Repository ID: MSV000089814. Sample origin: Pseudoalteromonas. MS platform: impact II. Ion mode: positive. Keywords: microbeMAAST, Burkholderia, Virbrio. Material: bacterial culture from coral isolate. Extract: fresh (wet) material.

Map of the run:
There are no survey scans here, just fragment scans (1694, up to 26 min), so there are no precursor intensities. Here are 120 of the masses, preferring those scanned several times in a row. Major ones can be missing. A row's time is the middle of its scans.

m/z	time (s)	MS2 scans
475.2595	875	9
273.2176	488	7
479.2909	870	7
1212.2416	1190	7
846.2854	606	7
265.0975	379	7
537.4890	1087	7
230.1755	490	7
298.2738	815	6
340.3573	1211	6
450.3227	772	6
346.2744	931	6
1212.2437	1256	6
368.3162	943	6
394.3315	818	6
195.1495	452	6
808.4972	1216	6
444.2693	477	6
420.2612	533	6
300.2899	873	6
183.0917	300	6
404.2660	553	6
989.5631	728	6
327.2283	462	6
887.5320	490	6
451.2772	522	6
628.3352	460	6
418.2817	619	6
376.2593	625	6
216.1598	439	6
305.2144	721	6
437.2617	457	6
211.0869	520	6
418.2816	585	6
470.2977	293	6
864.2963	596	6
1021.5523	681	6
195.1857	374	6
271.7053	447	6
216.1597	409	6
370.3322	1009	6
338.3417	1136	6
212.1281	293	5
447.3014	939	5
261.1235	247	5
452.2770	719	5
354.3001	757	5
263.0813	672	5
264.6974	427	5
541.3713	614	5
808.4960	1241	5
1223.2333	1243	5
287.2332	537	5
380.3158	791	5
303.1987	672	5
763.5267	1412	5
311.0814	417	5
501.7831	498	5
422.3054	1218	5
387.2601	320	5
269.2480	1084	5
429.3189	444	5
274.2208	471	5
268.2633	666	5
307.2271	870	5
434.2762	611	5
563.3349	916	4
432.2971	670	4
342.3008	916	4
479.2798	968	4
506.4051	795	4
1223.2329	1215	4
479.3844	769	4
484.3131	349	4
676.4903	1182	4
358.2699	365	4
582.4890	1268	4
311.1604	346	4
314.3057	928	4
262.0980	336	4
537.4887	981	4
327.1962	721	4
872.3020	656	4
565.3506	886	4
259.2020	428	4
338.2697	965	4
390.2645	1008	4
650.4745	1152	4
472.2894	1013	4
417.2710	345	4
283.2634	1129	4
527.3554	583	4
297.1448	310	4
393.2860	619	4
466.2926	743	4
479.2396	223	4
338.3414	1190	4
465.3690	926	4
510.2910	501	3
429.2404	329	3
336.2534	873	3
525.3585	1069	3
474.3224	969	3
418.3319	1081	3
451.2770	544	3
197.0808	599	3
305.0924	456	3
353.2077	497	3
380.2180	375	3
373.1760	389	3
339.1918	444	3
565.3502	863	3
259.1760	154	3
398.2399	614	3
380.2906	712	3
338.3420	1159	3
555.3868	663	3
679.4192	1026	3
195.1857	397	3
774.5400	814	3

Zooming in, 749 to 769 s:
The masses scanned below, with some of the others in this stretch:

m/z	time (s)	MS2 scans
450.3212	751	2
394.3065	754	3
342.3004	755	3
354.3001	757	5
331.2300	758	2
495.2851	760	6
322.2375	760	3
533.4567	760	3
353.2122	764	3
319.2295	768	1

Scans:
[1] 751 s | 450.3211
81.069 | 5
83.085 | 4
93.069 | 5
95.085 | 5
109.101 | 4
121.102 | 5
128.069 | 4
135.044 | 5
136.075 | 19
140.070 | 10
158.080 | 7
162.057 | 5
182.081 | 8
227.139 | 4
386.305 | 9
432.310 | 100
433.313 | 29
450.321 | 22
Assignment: Ion C26H44NO5+, likely [M+H]+ of C26H43NO5; structure open. (p = 0.95).
Annotated peaks:
  81.069 C6H9+
  83.085 C6H11+
  93.069 C7H9+
  95.085 C7H11+
  121.102 C9H13+
  135.044 C8H7O2+
  136.075 C8H10NO+
  140.070 C7H10NO2+
  182.081 C9H12NO3+
  386.305 C25H40NO2+ (CH2O2 + H2O lost)
  432.310 C26H42NO4+ (H2O lost)
  450.321 C26H44NO5+ (precursor)
Structure candidates for C26H43NO5 [M+H]+, most likely first:
  8% CCCCCCCCCCCCCCC(O)CC(=O)NC(Cc1ccc(O)cc1)C(=O)O (in silico)
  4% CCCCCCC(O)CCCCCCCCCC(=O)NC(Cc1ccc(O)cc1)C(=O)O (in silico)
  88% something else

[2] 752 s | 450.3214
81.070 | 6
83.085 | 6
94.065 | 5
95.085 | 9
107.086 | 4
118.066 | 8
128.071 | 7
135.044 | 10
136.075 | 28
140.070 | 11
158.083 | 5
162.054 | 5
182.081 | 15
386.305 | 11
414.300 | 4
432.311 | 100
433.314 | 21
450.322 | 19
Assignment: The ion is C26H44NO5+. (p = 1.00).
Annotated peaks:
  81.070 C6H9+
  83.085 C6H11+
  94.065 C6H8N+
  95.085 C7H11+
  107.086 C8H11+
  118.066 C8H8N+
  128.071 C6H10NO2+
  135.044 C8H7O2+
  136.075 C8H10NO+
  140.070 C7H10NO2+
  182.081 C9H12NO3+
  386.305 C25H40NO2+ (CH2O2 + H2O lost)
  414.300 C26H40NO3+ (2 H2O lost)
  432.311 C26H42NO4+ (H2O lost)
  450.322 C26H44NO5+ (precursor)

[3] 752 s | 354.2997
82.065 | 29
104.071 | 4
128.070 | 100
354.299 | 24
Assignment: Best ion formula, uncertain: C21H40NO3+. (p = 0.71).
Annotated peaks:
  82.065 C5H8N+
  104.071 C4H10NO2+
  128.070 C6H10NO2+
  354.299 C21H40NO3+ (precursor)
Structure candidates for C21H39NO3 [M+H]+, most likely first:
  27% C=CCCCCCCCCCOCC1CCCN1C(=O)OC(C)(C)C
  73% something else

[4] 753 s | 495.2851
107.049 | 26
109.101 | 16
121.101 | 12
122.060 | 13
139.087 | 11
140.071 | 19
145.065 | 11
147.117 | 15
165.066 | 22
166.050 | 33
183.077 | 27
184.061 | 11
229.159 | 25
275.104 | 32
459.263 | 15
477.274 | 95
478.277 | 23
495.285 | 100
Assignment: Ion C29H39N2O5+, likely [M+H]+ of C29H38N2O5; structure open. (p = 0.92).
Annotated peaks:
  107.049 C7H7O+
  109.101 C8H13+
  121.101 C9H13+
  122.060 C7H8NO+
  139.087 C7H11N2O+
  140.071 C7H10NO2+
  145.065 C10H9O+
  147.117 C11H15+
  165.066 C8H9N2O2+
  166.050 C8H8NO3+
  183.077 C8H11N2O3+
  184.061 C8H10NO4+
  229.159 C16H21O+
  275.104 C14H15N2O4+
  459.263 C29H35N2O3+ (2 H2O lost)
  477.274 C29H37N2O4+ (H2O lost)
  495.285 C29H39N2O5+ (precursor)
Structure candidates for C29H38N2O5 [M+H]+, most likely first:
  13% Ikarugamycin epoxide, CCC1C(C)CC2C3CC4C=CC(O)=C5C(=O)NC(CCCNC(=O)C=CCC4C3C3OC3C12)C5=O
  13% Xanthobaccin C, CCC1CC2CC3C4CC=CC(=O)NCCCC5NC(=O)C(=C5O)C(=O)C=CC4CC(=O)C3C2C1C
  74% something else

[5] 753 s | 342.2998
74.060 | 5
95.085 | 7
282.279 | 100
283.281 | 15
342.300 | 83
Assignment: Ion C20H40NO3+, likely [M+H]+ of C20H39NO3; structure open. (p = 0.77).
Annotated peaks:
  74.060 C3H8NO+
  95.085 C7H11+
  282.279 C18H36NO+ (C2H4O2 lost)
  342.300 C20H40NO3+ (precursor)

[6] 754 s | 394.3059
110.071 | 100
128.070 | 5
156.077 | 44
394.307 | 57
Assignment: Likely C16:0 N-Acyl Histidine, CCCCCCCCCCCCCCCC(=O)NC(Cc1cnc[nH]1)C(=O)O or a close isomer (C22H39N3O3, [M+H]+). (p = 0.75). Class: Carboxylic acids and derivatives.
Annotated peaks:
  110.071 C5H8N3+
  128.070 C6H10NO2+
  156.077 C6H10N3O2+
  394.307 C22H40N3O3+ (precursor)
Structure candidates for C22H39N3O3 [M+H]+, most likely first:
  15% C16:0 N-Acyl Histidine, CCCCCCCCCCCCCCCC(=O)NC(Cc1cnc[nH]1)C(=O)O
  85% something else

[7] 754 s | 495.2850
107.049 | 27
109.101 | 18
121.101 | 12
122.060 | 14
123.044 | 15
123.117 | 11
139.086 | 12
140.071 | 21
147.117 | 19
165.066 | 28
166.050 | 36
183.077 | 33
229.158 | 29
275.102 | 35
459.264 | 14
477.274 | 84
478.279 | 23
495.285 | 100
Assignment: Ion C29H39N2O5+, likely [M+H]+ of C29H38N2O5; structure open. (p = 0.92).
Annotated peaks:
  107.049 C7H7O+
  109.101 C8H13+
  121.101 C9H13+
  122.060 C7H8NO+
  123.044 C7H7O2+
  123.117 C9H15+
  139.086 C7H11N2O+
  140.071 C7H10NO2+
  147.117 C11H15+
  165.066 C8H9N2O2+
  166.050 C8H8NO3+
  183.077 C8H11N2O3+
  229.158 C16H21O+
  275.102 C14H15N2O4+
  459.264 C29H35N2O3+ (2 H2O lost)
  477.274 C29H37N2O4+ (H2O lost)
  495.285 C29H39N2O5+ (precursor)
Structure candidates for C29H38N2O5 [M+H]+, most likely first:
  13% Ikarugamycin epoxide, CCC1C(C)CC2C3CC4C=CC(O)=C5C(=O)NC(CCCNC(=O)C=CCC4C3C3OC3C12)C5=O
  13% Xanthobaccin C, CCC1CC2CC3C4CC=CC(=O)NCCCC5NC(=O)C(=C5O)C(=O)C=CC4CC(=O)C3C2C1C
  74% something else

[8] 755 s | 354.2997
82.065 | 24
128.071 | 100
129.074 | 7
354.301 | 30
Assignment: Best ion formula, uncertain: C21H40NO3+. (p = 0.76).
Annotated peaks:
  82.065 C5H8N+
  128.071 C6H10NO2+
  354.301 C21H40NO3+ (precursor)
Structure candidates for C21H39NO3 [M+H]+, most likely first:
  15% C=CCCCCCCCCCOCC1CCCN1C(=O)OC(C)(C)C
  85% something else

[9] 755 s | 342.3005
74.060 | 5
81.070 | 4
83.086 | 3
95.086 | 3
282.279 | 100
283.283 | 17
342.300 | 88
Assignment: Ion C20H40NO3+, likely [M+H]+ of C20H39NO3; structure open. (p = 0.77).
Annotated peaks:
  74.060 C3H8NO+
  81.070 C6H9+
  282.279 C18H36NO+ (C2H4O2 lost)
  342.300 C20H40NO3+ (precursor)

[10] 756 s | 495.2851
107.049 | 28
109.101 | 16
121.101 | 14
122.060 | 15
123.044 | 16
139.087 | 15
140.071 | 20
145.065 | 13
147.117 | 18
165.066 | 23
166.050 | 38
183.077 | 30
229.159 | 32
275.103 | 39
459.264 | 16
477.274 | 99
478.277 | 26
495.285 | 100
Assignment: Ion C29H39N2O5+, likely [M+H]+ of C29H38N2O5; structure open. (p = 0.92).
Annotated peaks:
  107.049 C7H7O+
  109.101 C8H13+
  121.101 C9H13+
  122.060 C7H8NO+
  123.044 C7H7O2+
  139.087 C7H11N2O+
  140.071 C7H10NO2+
  145.065 C10H9O+
  147.117 C11H15+
  165.066 C8H9N2O2+
  166.050 C8H8NO3+
  183.077 C8H11N2O3+
  229.159 C16H21O+
  275.103 C14H15N2O4+
  459.264 C29H35N2O3+ (2 H2O lost)
  477.274 C29H37N2O4+ (H2O lost)
  495.285 C29H39N2O5+ (precursor)
Structure candidates for C29H38N2O5 [M+H]+, most likely first:
  13% Ikarugamycin epoxide, CCC1C(C)CC2C3CC4C=CC(O)=C5C(=O)NC(CCCNC(=O)C=CCC4C3C3OC3C12)C5=O
  13% Xanthobaccin C, CCC1CC2CC3C4CC=CC(=O)NCCCC5NC(=O)C(=C5O)C(=O)C=CC4CC(=O)C3C2C1C
  74% something else

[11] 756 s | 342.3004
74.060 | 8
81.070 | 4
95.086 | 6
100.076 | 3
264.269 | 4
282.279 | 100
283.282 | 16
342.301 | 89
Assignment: Ion C20H40NO3+, likely [M+H]+ of C20H39NO3; structure open. (p = 0.77).
Annotated peaks:
  74.060 C3H8NO+
  81.070 C6H9+
  95.086 C7H11+
  282.279 C18H36NO+ (C2H4O2 lost)
  342.301 C20H40NO3+ (precursor)

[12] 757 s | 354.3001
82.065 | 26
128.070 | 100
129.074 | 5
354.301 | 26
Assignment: Best ion formula, uncertain: C21H40NO3+. (p = 0.76).
Annotated peaks:
  82.065 C5H8N+
  128.070 C6H10NO2+
  354.301 C21H40NO3+ (precursor)
Structure candidates for C21H39NO3 [M+H]+, most likely first:
  15% C=CCCCCCCCCCOCC1CCCN1C(=O)OC(C)(C)C
  85% something else

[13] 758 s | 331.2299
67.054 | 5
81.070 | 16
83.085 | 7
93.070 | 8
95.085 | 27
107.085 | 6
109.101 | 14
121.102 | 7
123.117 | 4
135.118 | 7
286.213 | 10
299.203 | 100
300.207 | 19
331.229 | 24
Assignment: Tentative formulas, best first: C18H35O3S+, score 0.20. Precursor loses CH4O to 299.203. Low-mass fragments fit 121.102 C9H13+, 109.101 C8H13+, 107.085 C8H11+, 95.085 C7H11+, 93.070 C7H9+, 83.085 C6H11+, 81.070 C6H9+, 67.054 C5H7+.

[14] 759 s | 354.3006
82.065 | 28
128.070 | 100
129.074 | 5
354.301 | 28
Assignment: Best ion formula, uncertain: C21H40NO3+. (p = 0.76).
Annotated peaks:
  82.065 C5H8N+
  128.070 C6H10NO2+
  354.301 C21H40NO3+ (precursor)
Structure candidates for C21H39NO3 [M+H]+, most likely first:
  15% C=CCCCCCCCCCOCC1CCCN1C(=O)OC(C)(C)C
  85% something else

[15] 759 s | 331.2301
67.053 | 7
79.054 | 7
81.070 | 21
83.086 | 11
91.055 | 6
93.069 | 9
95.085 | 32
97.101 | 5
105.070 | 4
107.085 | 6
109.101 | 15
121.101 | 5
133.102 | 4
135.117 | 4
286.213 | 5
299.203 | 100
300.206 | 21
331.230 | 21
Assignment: Formula only (level 4): ion C18H35O3S+; adduct uncertain.
Annotated peaks:
  67.053 C5H7+
  79.054 C6H7+
  81.070 C6H9+
  83.086 C6H11+
  91.055 C7H7+
  93.069 C7H9+
  95.085 C7H11+
  97.101 C7H13+
  107.085 C8H11+
  109.101 C8H13+
  121.101 C9H13+
  299.203 C17H31O2S+ (CH4O lost)
  331.230 C18H35O3S+ (precursor)

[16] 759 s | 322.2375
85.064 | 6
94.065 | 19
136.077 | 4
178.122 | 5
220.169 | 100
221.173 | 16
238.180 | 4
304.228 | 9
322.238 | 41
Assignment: The ion is C19H32NO3+. (p = 0.98).
Annotated peaks:
  85.064 C5H9O+
  94.065 C6H8N+
  136.077 C8H10NO+
  178.122 C11H16NO+
  220.169 C14H22NO+
  304.228 C19H30NO2+ (H2O lost)
  322.238 C19H32NO3+ (precursor)

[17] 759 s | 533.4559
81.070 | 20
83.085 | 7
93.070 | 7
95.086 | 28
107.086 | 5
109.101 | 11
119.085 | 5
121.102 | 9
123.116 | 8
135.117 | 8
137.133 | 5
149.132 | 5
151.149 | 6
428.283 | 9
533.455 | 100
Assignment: Best ion formula, uncertain: C34H61O4+. (p = 0.61).
Annotated peaks:
  81.070 C6H9+
  83.085 C6H11+
  93.070 C7H9+
  95.086 C7H11+
  107.086 C8H11+
  109.101 C8H13+
  119.085 C9H11+
  123.116 C9H15+
  135.117 C10H15+
  137.133 C10H17+
  149.132 C11H17+
  151.149 C11H19+
  533.455 C34H61O4+ (precursor)

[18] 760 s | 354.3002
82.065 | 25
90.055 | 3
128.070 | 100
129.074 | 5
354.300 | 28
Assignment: Best ion formula, uncertain: C21H40NO3+. (p = 0.76).
Annotated peaks:
  82.065 C5H8N+
  128.070 C6H10NO2+
  354.300 C21H40NO3+ (precursor)
Structure candidates for C21H39NO3 [M+H]+, most likely first:
  15% C=CCCCCCCCCCOCC1CCCN1C(=O)OC(C)(C)C
  85% something else

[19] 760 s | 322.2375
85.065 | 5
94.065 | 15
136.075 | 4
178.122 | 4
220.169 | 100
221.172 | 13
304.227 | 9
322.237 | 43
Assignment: The ion is C19H32NO3+. (p = 0.98).
Annotated peaks:
  85.065 C5H9O+
  94.065 C6H8N+
  178.122 C11H16NO+
  220.169 C14H22NO+
  304.227 C19H30NO2+ (H2O lost)
  322.237 C19H32NO3+ (precursor)

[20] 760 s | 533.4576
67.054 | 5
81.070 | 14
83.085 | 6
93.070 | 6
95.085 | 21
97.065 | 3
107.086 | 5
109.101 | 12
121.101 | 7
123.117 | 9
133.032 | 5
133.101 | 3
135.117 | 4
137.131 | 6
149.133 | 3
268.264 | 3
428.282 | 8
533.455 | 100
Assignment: Best ion formula, uncertain: C34H61O4+. (p = 0.58).
Annotated peaks:
  67.054 C5H7+
  81.070 C6H9+
  83.085 C6H11+
  93.070 C7H9+
  95.085 C7H11+
  97.065 C6H9O+
  107.086 C8H11+
  109.101 C8H13+
  121.101 C9H13+
  123.117 C9H15+
  133.101 C10H13+
  135.117 C10H15+
  149.133 C11H17+
  533.455 C34H61O4+ (precursor)

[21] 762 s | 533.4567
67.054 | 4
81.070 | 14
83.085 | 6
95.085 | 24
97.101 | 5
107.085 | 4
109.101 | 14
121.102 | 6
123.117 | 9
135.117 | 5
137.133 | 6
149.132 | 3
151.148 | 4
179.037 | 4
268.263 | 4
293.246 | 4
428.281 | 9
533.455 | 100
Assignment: Best ion formula, uncertain: C34H61O4+. (p = 0.58).
Annotated peaks:
  67.054 C5H7+
  81.070 C6H9+
  83.085 C6H11+
  95.085 C7H11+
  97.101 C7H13+
  107.085 C8H11+
  109.101 C8H13+
  121.102 C9H13+
  123.117 C9H15+
  135.117 C10H15+
  137.133 C10H17+
  149.132 C11H17+
  151.148 C11H19+
  293.246 C19H33O2+
  533.455 C34H61O4+ (precursor)

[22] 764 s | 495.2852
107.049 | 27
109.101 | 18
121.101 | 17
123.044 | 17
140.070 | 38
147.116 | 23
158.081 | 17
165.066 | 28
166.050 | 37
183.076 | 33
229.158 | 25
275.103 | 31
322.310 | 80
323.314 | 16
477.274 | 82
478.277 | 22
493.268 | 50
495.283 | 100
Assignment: Ion C29H39N2O5+, likely [M+H]+ of C29H38N2O5; structure open. (p = 0.97).
Annotated peaks:
  107.049 C7H7O+
  109.101 C8H13+
  121.101 C9H13+
  123.044 C7H7O2+
  140.070 C7H10NO2+
  147.116 C11H15+
  158.081 C7H12NO3+
  165.066 C8H9N2O2+
  166.050 C8H8NO3+
  183.076 C8H11N2O3+
  229.158 C16H21O+
  275.103 C14H15N2O4+
  477.274 C29H37N2O4+ (H2O lost)
  495.283 C29H39N2O5+ (precursor)
Structure candidates for C29H38N2O5 [M+H]+, most likely first:
  12% Ikarugamycin epoxide, CCC1C(C)CC2C3CC4C=CC(O)=C5C(=O)NC(CCCNC(=O)C=CCC4C3C3OC3C12)C5=O
  6% Xanthobaccin C, CCC1CC2CC3C4CC=CC(=O)NCCCC5NC(=O)C(=C5O)C(=O)C=CC4CC(=O)C3C2C1C
  82% something else

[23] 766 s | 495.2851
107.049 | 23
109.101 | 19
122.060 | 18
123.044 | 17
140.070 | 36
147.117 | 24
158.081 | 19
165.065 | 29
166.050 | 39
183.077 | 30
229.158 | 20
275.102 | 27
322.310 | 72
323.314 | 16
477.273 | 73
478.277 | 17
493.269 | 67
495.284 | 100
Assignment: Ion C29H39N2O5+, likely [M+H]+ of C29H38N2O5; structure open. (p = 0.97).
Annotated peaks:
  107.049 C7H7O+
  109.101 C8H13+
  122.060 C7H8NO+
  123.044 C7H7O2+
  140.070 C7H10NO2+
  147.117 C11H15+
  158.081 C7H12NO3+
  165.065 C8H9N2O2+
  166.050 C8H8NO3+
  183.077 C8H11N2O3+
  229.158 C16H21O+
  275.102 C14H15N2O4+
  477.273 C29H37N2O4+ (H2O lost)
  495.284 C29H39N2O5+ (precursor)
Structure candidates for C29H38N2O5 [M+H]+, most likely first:
  13% Ikarugamycin epoxide, CCC1C(C)CC2C3CC4C=CC(O)=C5C(=O)NC(CCCNC(=O)C=CCC4C3C3OC3C12)C5=O
  6% Xanthobaccin C, CCC1CC2CC3C4CC=CC(=O)NCCCC5NC(=O)C(=C5O)C(=O)C=CC4CC(=O)C3C2C1C
  81% something else

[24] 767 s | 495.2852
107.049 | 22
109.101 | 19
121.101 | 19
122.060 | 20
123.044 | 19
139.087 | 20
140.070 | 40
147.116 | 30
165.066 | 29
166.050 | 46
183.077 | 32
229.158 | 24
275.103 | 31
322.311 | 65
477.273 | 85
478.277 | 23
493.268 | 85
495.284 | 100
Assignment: Ion C29H39N2O5+, likely [M+H]+ of C29H38N2O5; structure open. (p = 0.97).
Annotated peaks:
  107.049 C7H7O+
  109.101 C8H13+
  121.101 C9H13+
  122.060 C7H8NO+
  123.044 C7H7O2+
  139.087 C7H11N2O+
  140.070 C7H10NO2+
  147.116 C11H15+
  165.066 C8H9N2O2+
  166.050 C8H8NO3+
  183.077 C8H11N2O3+
  229.158 C16H21O+
  275.103 C14H15N2O4+
  477.273 C29H37N2O4+ (H2O lost)
  495.284 C29H39N2O5+ (precursor)
Structure candidates for C29H38N2O5 [M+H]+, most likely first:
  12% Ikarugamycin epoxide, CCC1C(C)CC2C3CC4C=CC(O)=C5C(=O)NC(CCCNC(=O)C=CCC4C3C3OC3C12)C5=O
  6% Xanthobaccin C, CCC1CC2CC3C4CC=CC(=O)NCCCC5NC(=O)C(=C5O)C(=O)C=CC4CC(=O)C3C2C1C
  82% something else

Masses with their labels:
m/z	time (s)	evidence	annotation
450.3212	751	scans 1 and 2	probably C26H43NO5 [M+H]+
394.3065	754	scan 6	likely C16:0 N-Acyl Histidine or an isomer, C22H39N3O3 [M+H]+
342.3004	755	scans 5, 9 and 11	probably C20H39NO3 [M+H]+
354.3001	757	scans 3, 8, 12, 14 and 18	tentatively C21H40NO3+
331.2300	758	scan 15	C18H35O3S+
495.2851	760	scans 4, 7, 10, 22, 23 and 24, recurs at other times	probably C29H38N2O5 [M+H]+ (perhaps background, or a peak's tail)
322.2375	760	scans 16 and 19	C19H32NO3+
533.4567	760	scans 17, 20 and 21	tentatively C34H61O4+
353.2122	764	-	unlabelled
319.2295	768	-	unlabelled